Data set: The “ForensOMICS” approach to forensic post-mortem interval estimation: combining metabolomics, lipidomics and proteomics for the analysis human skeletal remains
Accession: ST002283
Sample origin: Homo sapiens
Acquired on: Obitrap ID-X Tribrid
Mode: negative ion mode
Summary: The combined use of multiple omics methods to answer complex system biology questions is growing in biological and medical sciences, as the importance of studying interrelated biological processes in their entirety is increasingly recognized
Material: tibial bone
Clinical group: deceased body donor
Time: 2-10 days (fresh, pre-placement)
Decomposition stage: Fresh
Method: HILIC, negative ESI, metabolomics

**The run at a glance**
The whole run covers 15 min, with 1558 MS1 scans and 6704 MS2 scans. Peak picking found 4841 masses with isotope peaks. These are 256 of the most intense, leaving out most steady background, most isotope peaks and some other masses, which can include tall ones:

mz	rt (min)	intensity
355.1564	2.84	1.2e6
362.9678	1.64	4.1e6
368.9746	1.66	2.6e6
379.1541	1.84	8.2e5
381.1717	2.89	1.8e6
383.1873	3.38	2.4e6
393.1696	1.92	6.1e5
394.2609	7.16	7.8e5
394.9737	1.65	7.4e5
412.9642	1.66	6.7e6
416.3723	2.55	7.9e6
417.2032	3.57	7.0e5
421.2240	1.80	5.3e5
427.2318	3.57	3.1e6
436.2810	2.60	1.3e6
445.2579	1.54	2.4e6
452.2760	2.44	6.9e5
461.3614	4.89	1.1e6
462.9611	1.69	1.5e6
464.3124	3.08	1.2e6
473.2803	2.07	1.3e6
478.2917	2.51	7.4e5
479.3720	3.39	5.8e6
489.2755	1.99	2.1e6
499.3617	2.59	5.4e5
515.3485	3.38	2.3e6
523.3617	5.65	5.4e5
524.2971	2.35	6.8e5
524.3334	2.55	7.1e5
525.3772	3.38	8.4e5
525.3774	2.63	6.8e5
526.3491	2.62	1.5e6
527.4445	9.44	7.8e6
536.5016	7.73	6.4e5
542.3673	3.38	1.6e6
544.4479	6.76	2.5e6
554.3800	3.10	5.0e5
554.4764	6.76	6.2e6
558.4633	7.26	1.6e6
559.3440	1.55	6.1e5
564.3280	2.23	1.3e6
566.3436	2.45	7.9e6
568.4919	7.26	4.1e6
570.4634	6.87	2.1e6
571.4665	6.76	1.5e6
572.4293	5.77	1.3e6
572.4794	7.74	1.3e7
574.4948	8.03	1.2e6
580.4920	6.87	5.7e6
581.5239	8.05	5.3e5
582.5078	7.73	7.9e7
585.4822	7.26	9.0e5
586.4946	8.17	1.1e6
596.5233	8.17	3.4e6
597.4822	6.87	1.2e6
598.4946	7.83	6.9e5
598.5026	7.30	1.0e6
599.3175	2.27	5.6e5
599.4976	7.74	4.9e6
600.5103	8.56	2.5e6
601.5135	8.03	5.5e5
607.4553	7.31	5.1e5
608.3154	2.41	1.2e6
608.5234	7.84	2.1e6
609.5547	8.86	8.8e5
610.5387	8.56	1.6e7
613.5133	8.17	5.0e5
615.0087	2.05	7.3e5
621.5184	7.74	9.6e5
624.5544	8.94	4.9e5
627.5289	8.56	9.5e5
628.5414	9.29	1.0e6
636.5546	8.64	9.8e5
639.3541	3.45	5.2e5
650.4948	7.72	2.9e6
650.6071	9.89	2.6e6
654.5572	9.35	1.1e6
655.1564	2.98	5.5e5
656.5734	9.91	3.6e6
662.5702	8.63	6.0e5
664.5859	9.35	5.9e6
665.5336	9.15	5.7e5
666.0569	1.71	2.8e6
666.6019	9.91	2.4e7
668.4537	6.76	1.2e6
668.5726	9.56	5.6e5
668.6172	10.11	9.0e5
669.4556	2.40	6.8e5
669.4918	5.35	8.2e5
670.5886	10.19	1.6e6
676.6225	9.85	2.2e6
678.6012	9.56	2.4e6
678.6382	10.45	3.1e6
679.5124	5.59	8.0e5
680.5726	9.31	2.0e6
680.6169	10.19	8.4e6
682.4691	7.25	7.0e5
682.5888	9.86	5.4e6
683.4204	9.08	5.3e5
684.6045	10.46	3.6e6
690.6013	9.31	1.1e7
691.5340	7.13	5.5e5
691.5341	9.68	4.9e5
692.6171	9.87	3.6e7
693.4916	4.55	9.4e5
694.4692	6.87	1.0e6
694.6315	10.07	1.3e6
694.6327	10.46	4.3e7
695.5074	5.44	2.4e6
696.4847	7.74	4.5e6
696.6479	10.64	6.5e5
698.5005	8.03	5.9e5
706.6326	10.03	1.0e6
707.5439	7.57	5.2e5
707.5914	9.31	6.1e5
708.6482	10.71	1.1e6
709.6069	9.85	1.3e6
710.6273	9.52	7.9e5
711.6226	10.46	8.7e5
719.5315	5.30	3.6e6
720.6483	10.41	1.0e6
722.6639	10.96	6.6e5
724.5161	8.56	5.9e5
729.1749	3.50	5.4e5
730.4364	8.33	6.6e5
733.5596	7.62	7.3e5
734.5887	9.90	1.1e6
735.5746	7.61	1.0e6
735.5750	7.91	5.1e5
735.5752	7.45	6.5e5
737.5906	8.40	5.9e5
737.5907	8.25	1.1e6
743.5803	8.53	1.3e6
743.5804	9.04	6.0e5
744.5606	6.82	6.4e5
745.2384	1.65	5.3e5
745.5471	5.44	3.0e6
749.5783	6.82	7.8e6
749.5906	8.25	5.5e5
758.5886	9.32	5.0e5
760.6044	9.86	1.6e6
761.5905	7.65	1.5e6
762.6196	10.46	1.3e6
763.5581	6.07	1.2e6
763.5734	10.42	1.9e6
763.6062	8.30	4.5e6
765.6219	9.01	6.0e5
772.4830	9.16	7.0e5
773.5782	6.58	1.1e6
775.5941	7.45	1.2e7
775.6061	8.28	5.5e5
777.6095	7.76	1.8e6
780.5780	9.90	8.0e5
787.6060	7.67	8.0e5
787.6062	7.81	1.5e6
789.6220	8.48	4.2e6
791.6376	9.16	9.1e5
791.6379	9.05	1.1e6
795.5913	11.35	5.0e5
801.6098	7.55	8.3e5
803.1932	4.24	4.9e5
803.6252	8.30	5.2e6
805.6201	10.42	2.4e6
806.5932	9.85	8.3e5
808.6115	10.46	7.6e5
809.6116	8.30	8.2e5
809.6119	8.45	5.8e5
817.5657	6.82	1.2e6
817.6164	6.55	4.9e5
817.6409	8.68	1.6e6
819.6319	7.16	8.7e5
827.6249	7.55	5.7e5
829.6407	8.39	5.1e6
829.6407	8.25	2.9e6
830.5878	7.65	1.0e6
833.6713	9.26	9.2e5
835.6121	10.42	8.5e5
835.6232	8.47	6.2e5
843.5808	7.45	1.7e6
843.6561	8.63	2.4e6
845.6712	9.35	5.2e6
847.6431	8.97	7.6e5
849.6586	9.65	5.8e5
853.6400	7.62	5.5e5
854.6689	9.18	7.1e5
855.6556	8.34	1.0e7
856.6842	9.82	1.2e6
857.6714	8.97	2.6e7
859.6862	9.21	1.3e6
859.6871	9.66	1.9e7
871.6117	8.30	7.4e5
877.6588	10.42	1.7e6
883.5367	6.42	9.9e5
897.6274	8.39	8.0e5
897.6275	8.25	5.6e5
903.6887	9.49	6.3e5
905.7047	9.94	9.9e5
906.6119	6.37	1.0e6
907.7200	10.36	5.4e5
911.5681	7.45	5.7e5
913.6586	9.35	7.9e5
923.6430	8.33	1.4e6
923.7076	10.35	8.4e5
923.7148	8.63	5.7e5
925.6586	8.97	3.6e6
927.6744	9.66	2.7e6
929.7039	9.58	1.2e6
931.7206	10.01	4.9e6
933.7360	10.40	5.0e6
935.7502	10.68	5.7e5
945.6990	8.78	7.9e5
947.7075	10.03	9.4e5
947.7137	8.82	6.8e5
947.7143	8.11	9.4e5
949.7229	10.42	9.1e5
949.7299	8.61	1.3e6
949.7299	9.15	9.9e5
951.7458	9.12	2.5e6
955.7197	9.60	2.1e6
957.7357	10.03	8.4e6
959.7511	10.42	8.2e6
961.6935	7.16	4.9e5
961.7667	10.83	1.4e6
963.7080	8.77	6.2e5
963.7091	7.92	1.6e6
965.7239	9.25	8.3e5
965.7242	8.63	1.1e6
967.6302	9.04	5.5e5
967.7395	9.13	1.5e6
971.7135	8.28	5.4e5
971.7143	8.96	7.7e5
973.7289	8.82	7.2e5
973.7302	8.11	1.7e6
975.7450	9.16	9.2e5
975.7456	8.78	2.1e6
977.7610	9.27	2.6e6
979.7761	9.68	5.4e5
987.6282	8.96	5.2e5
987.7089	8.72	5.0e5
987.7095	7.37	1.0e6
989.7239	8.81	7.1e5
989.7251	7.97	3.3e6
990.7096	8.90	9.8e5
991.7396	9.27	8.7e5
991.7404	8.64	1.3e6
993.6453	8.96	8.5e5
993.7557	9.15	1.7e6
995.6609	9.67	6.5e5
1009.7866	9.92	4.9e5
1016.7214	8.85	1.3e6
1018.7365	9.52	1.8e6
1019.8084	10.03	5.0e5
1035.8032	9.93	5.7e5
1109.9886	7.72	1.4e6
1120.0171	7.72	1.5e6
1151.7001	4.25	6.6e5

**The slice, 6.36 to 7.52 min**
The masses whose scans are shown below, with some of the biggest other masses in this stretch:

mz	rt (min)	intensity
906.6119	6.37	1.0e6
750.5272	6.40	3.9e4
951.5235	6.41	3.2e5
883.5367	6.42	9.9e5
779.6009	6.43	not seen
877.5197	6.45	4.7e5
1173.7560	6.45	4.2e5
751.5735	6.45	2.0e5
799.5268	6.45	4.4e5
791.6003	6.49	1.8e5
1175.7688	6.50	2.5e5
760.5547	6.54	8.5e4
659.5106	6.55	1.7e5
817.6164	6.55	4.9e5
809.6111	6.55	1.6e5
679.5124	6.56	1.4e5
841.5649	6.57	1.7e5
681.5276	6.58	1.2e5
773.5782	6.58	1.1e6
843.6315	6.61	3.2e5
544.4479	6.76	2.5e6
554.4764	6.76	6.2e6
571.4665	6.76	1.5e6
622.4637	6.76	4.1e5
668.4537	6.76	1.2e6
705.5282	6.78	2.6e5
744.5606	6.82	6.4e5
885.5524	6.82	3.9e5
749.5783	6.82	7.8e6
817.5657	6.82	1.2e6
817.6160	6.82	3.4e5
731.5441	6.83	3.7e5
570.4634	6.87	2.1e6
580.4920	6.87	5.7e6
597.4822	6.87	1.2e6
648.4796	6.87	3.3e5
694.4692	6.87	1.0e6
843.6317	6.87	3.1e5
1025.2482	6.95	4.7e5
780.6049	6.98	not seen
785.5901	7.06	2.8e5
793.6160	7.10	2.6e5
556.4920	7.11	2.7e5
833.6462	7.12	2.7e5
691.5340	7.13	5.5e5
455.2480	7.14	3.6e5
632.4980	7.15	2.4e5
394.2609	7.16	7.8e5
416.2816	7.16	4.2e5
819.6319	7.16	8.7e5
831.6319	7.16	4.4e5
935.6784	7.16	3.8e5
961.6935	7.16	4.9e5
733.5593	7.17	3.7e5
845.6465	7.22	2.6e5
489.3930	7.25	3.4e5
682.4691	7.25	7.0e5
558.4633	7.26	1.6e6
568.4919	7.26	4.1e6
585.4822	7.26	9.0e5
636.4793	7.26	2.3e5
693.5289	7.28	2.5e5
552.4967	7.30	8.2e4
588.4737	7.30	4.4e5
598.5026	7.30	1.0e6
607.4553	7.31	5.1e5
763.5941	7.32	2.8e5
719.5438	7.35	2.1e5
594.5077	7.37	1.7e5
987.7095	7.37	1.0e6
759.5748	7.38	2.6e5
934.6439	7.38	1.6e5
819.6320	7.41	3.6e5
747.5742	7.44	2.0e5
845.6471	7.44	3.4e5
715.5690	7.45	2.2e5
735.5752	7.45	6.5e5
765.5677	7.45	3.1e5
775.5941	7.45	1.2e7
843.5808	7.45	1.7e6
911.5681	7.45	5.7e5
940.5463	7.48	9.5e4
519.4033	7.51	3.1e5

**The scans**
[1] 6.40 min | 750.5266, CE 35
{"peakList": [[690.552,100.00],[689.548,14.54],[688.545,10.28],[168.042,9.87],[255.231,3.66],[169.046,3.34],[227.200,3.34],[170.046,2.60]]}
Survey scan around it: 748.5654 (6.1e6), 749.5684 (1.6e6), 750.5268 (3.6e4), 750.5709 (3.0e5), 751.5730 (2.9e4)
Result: Composition C39H77NO10P-; not identified further. This scan alone may not settle the call. The spectrum may be mixed.

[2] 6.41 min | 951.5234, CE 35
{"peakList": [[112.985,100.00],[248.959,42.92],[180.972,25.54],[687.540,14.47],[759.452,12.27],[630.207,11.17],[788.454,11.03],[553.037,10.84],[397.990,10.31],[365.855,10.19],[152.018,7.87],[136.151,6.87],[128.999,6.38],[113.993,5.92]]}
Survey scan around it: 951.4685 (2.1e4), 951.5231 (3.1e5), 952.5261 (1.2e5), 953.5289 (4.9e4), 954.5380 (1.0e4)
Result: A weak lead: PI 38:5, C47H81O13P, [M-H+HCOONa]-. Another ion of the same compound would help confirm this.
Assigned peaks:
  m/z 112.985 C2H2NaO4-

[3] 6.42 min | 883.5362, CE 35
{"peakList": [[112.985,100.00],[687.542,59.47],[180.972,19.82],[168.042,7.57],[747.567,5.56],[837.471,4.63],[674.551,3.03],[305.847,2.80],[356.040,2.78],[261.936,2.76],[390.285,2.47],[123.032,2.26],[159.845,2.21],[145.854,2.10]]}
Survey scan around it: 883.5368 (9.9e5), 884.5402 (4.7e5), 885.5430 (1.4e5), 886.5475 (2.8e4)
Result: Appears at about the same time as scan 2, and the two masses fit one molecule, C47H81O13P, as [M-H+HCOONa]- there and [M-H]- here. The ion is then C47H80O13P-.

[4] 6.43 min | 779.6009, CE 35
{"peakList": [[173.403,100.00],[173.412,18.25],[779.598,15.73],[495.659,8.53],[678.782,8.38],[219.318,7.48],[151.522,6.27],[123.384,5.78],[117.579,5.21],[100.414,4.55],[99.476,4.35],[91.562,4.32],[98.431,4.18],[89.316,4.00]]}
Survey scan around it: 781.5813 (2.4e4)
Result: Ion formula probably C46H83O9-. This scan alone may not settle the call. Some main peaks are unassigned, so the spectrum may be mixed.

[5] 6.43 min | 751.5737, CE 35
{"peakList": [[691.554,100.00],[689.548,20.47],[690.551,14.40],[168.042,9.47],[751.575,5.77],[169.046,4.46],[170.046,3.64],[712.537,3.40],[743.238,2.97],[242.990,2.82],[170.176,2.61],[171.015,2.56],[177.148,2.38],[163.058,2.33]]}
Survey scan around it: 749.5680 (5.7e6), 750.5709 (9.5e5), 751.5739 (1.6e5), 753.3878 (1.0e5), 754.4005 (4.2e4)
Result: Ion formula probably C44H79O9-. This scan alone may not settle the call.
Assigned peaks:
  m/z 751.575 C44H79O9- (precursor)
  m/z 691.554 C42H75O7-

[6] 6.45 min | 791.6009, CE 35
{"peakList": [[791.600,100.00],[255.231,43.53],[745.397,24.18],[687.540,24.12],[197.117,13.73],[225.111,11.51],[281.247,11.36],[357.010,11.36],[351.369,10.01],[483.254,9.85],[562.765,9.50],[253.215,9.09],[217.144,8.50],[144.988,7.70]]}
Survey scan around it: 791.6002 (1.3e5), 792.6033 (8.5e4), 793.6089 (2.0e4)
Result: Ion formula probably C47H83O9-. This scan alone may not settle the call.
Assigned peaks:
  m/z 791.600 C47H83O9- (precursor)
  m/z 483.254 C25H39O9-
  m/z 281.247 C18H33O2-
  m/z 255.231 C16H31O2-
  m/z 253.215 C16H29O2-
  m/z 225.111 C12H17O4-
  m/z 217.144 C11H21O4-
  m/z 197.117 C11H17O3-

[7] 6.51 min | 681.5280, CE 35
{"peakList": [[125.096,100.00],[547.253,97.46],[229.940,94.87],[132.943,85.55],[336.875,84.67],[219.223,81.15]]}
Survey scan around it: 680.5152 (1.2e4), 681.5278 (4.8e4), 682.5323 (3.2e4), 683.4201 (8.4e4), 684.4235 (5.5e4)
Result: Composition C40H73O8-; not identified further. This scan alone may not settle the call. Some main peaks are unassigned, so the spectrum may be mixed.

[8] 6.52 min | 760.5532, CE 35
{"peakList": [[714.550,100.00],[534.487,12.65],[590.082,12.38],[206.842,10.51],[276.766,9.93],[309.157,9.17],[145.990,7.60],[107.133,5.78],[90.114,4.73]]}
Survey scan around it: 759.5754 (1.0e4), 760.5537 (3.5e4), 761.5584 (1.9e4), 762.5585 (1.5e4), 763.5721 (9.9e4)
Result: Composition C41H78NO11-; not identified further. Class: Sphingolipids. This scan alone may not settle the call.
Assigned peaks:
  m/z 714.550 C40H76NO9-
  m/z 534.487 C34H64NO3-

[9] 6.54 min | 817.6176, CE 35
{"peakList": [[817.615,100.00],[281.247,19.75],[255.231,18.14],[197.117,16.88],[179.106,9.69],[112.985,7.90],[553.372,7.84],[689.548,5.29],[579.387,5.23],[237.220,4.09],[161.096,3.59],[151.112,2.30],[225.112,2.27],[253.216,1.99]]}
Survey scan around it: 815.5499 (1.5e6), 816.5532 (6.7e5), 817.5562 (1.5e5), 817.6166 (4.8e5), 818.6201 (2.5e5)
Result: Ion formula probably C49H85O9-.
Assigned peaks:
  m/z 817.615 C49H85O9- (precursor)
  m/z 689.548 C46H73O4-
  m/z 579.387 C33H55O8-
  m/z 553.372 C31H53O8-
  m/z 281.247 C18H33O2-
  m/z 255.231 C16H31O2-
  m/z 253.216 C16H29O2-
  m/z 237.220 C16H29O-
  m/z 225.112 C12H17O4-
  m/z 197.117 C11H17O3-
  m/z 179.106 C11H15O2-
  m/z 161.096 C11H13O-
  m/z 151.112 C10H15O-

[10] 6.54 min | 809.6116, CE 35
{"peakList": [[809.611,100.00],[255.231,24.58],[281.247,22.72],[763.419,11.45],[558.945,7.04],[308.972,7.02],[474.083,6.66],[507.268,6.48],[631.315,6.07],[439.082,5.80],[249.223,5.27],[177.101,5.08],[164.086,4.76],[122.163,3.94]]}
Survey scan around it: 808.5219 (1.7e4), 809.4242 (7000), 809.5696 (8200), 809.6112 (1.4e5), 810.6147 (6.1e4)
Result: Ion formula probably C47H85O10-. This scan alone may not settle the call.

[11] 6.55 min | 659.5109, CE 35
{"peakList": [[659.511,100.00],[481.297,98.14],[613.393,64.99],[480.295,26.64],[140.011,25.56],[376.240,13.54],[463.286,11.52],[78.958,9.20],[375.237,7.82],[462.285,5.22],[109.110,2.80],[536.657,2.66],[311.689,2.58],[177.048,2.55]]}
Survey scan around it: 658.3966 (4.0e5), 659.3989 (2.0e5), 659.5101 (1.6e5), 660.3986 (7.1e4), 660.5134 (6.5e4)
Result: Ion formula probably C36H72N2O6P-. Some main peaks are unassigned, so the spectrum may be mixed. The spectrum may be mixed.

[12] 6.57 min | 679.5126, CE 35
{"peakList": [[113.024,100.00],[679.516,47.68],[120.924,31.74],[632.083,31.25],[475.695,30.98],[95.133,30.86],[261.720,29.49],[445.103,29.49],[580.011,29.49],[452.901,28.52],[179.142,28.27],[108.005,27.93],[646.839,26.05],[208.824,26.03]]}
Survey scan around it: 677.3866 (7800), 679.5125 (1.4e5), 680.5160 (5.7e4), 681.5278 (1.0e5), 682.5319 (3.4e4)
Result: Composition C40H71O8-; not identified further. This scan alone may not settle the call. Some main peaks are unassigned, so the spectrum may be mixed.

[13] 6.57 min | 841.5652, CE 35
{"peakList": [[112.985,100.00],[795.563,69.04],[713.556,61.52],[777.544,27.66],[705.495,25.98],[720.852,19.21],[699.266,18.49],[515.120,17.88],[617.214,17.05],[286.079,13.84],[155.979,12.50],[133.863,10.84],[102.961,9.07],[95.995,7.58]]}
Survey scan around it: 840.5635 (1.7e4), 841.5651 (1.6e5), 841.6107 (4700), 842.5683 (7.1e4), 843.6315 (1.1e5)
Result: Composition C43H83N2NaO10P-; not identified further. Another ion of the same compound would help confirm this.
Assigned peaks:
  m/z 795.563 C42H81N2NaO8P-
  m/z 112.985 C2H2NaO4-

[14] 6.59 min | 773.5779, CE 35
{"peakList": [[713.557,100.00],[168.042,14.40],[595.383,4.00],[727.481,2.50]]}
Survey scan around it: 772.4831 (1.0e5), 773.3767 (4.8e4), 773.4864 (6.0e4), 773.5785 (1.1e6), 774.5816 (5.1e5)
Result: sphingomyelin; SM 36:2;O2; C41H81N2O6P; [M+HCOO]-.
Assigned peaks:
  m/z 713.557 C40H78N2O6P-
  m/z 168.042 C4H11NO4P-

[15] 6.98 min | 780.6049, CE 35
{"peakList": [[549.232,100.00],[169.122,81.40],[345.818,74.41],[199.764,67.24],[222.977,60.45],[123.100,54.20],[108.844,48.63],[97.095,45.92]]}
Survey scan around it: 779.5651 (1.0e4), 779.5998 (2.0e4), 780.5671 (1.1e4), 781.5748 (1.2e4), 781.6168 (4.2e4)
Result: Ion formula probably C46H83O9-. What was isolated is the M+1 isotope of that ion.

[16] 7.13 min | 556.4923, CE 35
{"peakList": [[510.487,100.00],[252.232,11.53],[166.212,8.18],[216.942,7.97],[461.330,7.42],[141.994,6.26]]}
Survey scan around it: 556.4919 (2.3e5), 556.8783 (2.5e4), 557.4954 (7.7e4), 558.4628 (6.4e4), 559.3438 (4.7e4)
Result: Composition C33H66NO5-; not identified further. Class: Sphingolipids.
Assigned peaks:
  m/z 510.487 C32H64NO3-
  m/z 252.232 C16H30NO-

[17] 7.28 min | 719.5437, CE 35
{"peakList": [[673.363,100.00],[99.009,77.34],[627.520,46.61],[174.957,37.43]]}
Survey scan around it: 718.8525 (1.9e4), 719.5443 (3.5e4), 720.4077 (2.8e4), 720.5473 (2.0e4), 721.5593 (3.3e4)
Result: Ion formula probably C43H75O8-. Some main peaks are unassigned, so the spectrum may be mixed.

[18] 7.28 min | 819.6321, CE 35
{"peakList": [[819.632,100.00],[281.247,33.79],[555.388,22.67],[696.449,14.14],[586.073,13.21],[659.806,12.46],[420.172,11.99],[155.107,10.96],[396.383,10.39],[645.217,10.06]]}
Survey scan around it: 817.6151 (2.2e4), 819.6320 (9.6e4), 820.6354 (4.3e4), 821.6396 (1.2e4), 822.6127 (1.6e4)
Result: Composition C49H87O9-; not identified further. This scan alone may not settle the call.

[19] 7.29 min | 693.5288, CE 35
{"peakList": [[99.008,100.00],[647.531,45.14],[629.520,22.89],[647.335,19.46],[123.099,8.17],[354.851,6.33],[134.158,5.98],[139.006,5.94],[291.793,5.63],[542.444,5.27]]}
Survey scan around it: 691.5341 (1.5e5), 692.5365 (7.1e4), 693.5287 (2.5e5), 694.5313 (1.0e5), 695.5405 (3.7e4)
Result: Likely formula C41H74O8 ([M-H]-, ion C41H73O8-). Class: Glycerolipids. This scan alone may not settle the call.
Assigned peaks:
  m/z 99.008 C4H3O3-

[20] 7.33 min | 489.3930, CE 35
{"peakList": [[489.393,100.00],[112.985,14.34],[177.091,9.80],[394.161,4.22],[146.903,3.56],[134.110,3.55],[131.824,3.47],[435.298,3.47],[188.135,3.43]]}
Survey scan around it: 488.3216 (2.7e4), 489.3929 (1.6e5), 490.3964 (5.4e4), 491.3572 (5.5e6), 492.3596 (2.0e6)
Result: Composition C31H53O4-; not identified further. This scan alone may not settle the call.

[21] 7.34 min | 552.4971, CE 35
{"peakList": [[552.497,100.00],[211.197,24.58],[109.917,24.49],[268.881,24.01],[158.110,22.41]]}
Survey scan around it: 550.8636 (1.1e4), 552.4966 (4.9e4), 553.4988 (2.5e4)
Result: Composition C34H66NO4-; not identified further. Another ion of the same compound would help confirm this.

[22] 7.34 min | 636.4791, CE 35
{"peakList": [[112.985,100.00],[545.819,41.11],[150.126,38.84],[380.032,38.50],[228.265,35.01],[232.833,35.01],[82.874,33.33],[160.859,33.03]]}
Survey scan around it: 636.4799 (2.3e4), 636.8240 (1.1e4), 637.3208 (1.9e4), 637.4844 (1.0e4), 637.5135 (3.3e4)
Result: Composition C35H67NNaO7-; not identified further. Another ion of the same compound would help confirm this. Some main peaks are unassigned, so the spectrum may be mixed.

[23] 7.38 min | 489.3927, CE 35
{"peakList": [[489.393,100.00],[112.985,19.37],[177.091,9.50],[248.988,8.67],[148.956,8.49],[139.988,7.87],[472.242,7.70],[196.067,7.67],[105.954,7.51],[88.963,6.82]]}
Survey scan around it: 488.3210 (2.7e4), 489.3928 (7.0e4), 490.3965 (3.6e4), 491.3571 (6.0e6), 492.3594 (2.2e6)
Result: Ion formula probably C31H53O4-. This scan alone may not settle the call.

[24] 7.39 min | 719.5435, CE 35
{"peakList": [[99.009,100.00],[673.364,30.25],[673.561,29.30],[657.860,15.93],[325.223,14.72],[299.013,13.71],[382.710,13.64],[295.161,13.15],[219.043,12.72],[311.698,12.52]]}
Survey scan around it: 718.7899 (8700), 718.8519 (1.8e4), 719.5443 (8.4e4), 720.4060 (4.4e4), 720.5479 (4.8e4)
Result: Ion formula probably C43H75O8-.

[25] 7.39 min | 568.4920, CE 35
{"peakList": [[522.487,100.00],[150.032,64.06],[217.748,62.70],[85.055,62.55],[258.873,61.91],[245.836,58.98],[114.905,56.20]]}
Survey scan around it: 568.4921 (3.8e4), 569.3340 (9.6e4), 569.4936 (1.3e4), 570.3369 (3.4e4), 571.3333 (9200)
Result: Ion formula probably C34H66NO5-. This scan alone may not settle the call. Some main peaks are unassigned, so the spectrum may be mixed.

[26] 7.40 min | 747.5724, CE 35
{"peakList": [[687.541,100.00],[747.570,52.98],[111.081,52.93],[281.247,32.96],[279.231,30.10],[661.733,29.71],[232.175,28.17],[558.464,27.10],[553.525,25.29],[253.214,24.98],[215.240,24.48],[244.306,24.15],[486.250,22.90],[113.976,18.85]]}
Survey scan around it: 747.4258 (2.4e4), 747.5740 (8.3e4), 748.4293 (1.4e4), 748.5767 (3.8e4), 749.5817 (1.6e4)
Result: Ion formula probably C45H79O8-. This scan alone may not settle the call. Some main peaks are unassigned, so the spectrum may be mixed.

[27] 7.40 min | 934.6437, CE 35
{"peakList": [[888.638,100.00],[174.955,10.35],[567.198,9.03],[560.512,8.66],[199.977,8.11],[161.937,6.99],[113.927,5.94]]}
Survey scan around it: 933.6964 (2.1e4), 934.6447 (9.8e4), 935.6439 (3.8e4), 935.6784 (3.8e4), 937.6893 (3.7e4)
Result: Ion formula probably C53H93NO10P-. This scan alone may not settle the call.
Assigned peaks:
  m/z 888.638 C52H91NO8P-
  m/z 560.512 C33H71NO3P-

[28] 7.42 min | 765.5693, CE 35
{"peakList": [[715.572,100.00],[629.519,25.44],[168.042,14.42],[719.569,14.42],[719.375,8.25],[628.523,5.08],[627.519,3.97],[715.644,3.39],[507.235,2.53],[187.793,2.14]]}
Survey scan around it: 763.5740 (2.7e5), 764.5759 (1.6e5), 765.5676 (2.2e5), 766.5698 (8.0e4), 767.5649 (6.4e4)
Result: A weak lead: SM 36:1;O2, C41H83N2O6P, [M+Cl]-.

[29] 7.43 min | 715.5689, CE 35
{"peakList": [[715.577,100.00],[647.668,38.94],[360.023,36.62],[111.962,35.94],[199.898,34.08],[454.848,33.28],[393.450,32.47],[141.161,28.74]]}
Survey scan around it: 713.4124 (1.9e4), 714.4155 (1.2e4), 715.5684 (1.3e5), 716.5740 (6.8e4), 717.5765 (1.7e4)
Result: Ion formula probably C40H80N2O6P-. Another ion of the same compound would help confirm this. Some main peaks are unassigned, so the spectrum may be mixed.

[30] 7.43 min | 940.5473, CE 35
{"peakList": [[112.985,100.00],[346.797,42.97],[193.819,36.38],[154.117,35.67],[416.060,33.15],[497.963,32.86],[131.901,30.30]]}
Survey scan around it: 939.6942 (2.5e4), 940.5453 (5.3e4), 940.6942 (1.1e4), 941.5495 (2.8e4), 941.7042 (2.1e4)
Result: Ion formula probably C52H78NO14-. This scan alone may not settle the call. Some main peaks are unassigned, so the spectrum may be mixed.

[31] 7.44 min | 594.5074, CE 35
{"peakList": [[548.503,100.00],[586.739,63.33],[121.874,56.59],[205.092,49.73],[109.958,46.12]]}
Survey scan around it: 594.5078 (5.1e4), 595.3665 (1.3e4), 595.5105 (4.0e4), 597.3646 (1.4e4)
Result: Ion formula probably C36H68NO5-.

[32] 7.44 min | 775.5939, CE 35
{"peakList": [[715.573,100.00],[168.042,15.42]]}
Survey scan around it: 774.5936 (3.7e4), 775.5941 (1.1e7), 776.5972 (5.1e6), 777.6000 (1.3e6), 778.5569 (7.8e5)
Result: Comes out with scan 28, and together they fit one molecule, C41H83N2O6P, as [M+Cl]- there and [M+HCOO]- here. Lipid SM 36:1;O2 (C41H83N2O6P, [M+HCOO]-); chains and positions are not fixed.
Assigned peaks:
  m/z 715.573 C40H80N2O6P-
  m/z 168.042 C4H11NO4P-

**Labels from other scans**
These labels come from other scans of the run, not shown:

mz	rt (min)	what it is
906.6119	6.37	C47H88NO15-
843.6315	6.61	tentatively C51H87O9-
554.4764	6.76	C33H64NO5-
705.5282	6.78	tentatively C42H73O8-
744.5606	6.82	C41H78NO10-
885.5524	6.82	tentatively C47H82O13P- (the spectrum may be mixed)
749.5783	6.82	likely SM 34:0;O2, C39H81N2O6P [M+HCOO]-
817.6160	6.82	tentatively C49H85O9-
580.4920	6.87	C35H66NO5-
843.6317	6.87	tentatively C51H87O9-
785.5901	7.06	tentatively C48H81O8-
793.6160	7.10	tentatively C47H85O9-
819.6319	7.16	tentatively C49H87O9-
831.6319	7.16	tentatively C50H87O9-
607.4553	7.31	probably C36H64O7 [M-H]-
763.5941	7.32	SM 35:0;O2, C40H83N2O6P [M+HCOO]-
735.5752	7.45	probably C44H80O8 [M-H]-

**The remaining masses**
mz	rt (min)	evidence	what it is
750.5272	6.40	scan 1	probably C39H77NO10P- (the spectrum may be mixed)
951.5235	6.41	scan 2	tentatively PI 38:5, C47H81O13P [M-H+HCOONa]-
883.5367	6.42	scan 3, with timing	probably [M-H]- of the molecule that gives 951.5235 (tentatively PI 38:5)
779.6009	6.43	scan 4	tentatively C46H83O9- (the spectrum may be mixed) (not in the survey scan, so doubtful)
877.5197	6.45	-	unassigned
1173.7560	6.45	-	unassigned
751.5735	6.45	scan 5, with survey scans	probably an isotope peak of 747.5631, and not the ion that its scan alone suggests
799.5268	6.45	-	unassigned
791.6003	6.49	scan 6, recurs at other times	tentatively C47H83O9- (perhaps background, or a peak's tail)
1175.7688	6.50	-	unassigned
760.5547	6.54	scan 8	probably C41H78NO11-
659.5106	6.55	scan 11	tentatively C36H72N2O6P- (the spectrum may be mixed)
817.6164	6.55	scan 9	tentatively C49H85O9-
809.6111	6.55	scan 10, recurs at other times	tentatively C47H85O10- (perhaps background, or a peak's tail)
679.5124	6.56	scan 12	probably C40H71O8- (the spectrum may be mixed)
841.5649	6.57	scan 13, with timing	probably [M+HCOO+HCOONa]- of the molecule that gives 773.5782 (SM 36:2;O2)
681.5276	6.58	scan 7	probably C40H73O8- (the spectrum may be mixed)
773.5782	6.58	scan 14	SM 36:2;O2, C41H81N2O6P [M+HCOO]-
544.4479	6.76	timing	probably [M+Cl]- of the molecule that gives 554.4764 (C32H63NO3)
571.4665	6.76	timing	probably [M+NO3]- of the molecule that gives 554.4764 (C32H63NO3)
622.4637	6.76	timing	probably [M+HCOO+HCOONa]- of the molecule that gives 554.4764 (C32H63NO3)
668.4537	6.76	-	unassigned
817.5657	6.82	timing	probably [M+HCOO+HCOONa]- of the molecule that gives 749.5783 (likely SM 34:0;O2)
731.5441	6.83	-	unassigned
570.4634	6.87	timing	probably [M+Cl]- of the molecule that gives 580.4920 (C34H65NO3)
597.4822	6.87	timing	probably [M+NO3]- of the molecule that gives 580.4920 (C34H65NO3)
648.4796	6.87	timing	probably [M+HCOO+HCOONa]- of the molecule that gives 580.4920 (C34H65NO3)
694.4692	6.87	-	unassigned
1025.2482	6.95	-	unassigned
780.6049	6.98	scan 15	perhaps an isotope peak of C46H83O9- (not in the survey scan, so doubtful)
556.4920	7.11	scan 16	C33H66NO5-
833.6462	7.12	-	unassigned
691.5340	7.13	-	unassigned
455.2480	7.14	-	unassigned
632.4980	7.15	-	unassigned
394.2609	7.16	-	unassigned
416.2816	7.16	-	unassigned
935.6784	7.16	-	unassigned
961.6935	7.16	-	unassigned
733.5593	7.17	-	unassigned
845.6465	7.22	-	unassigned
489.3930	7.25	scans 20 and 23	probably C31H53O4-
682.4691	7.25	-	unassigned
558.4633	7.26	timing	probably [M+Cl]- of the molecule that gives 568.4919 (tentatively C33H65NO3)
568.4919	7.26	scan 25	tentatively C34H66NO5- (the spectrum may be mixed), which with 558.4633, 585.4822 and 636.4793 fits [M+HCOO]- of C33H65NO3
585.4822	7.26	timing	probably [M+NO3]- of the molecule that gives 568.4919 (tentatively C33H65NO3)
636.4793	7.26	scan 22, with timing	probably [M+HCOO+HCOONa]- of the molecule that gives 568.4919 (tentatively C33H65NO3)
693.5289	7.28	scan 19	probably C41H74O8 [M-H]-
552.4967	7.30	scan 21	probably C34H66NO4-, which with 598.5026 and 588.4737 fits [M-H]- of C34H67NO4
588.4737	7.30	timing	probably [M+Cl]- of the molecule that gives 552.4967 (C34H67NO4)
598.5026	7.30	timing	probably [M+HCOO]- of the molecule that gives 552.4967 (C34H67NO4)
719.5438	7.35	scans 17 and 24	tentatively C43H75O8- (the spectrum may be mixed)
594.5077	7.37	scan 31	tentatively C36H68NO5-
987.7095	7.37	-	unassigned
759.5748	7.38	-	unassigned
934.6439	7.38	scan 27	tentatively C53H93NO10P-
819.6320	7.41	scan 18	probably C49H87O9-
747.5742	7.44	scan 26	tentatively C45H79O8- (the spectrum may be mixed)
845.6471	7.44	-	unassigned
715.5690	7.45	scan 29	tentatively C40H80N2O6P- (the spectrum may be mixed)
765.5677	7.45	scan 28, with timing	probably [M+Cl]- of the molecule that gives 775.5941 (SM 36:1;O2)
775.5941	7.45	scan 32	SM 36:1;O2, C41H83N2O6P [M+HCOO]-
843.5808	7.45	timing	probably [M+HCOO+HCOONa]- of the molecule that gives 775.5941 (SM 36:1;O2)
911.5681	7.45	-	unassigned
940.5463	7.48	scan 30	tentatively C52H78NO14- (the spectrum may be mixed)
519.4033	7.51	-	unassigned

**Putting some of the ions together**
- At 6.41 min, 2 masses probably come from one molecule, tentatively PI 38:5 (C47H81O13P): 951.5235 [M-H+HCOONa]- and 883.5367 [M-H]-.
- At 6.58 min, 2 masses probably come from one molecule, SM 36:2;O2 (C41H81N2O6P): 773.5782 [M+HCOO]- and 841.5649 [M+HCOO+HCOONa]-.
- At 6.76 min, 4 masses probably come from one molecule, C32H63NO3: 554.4764 [M+HCOO]-, 544.4479 [M+Cl]-, 571.4665 [M+NO3]- and 622.4637 [M+HCOO+HCOONa]-.
- At 6.82 min, 2 masses probably come from one molecule, likely SM 34:0;O2 (C39H81N2O6P): 749.5783 [M+HCOO]- and 817.5657 [M+HCOO+HCOONa]-.
- At 6.87 min, 4 masses probably come from one molecule, C34H65NO3: 580.4920 [M+HCOO]-, 570.4634 [M+Cl]-, 597.4822 [M+NO3]- and 648.4796 [M+HCOO+HCOONa]-.
- At 7.26 min, 4 masses probably come from one molecule, C33H65NO3: 568.4919 [M+HCOO]-, 558.4633 [M+Cl]-, 585.4822 [M+NO3]- and 636.4793 [M+HCOO+HCOONa]-.
- At 7.30 min, 3 masses probably come from one molecule, C34H67NO4: 552.4967 [M-H]-, 598.5026 [M+HCOO]- and 588.4737 [M+Cl]-.
- At 7.45 min, 3 masses probably come from one molecule, SM 36:1;O2 (C41H83N2O6P): 775.5941 [M+HCOO]-, 765.5677 [M+Cl]- and 843.5808 [M+HCOO+HCOONa]-.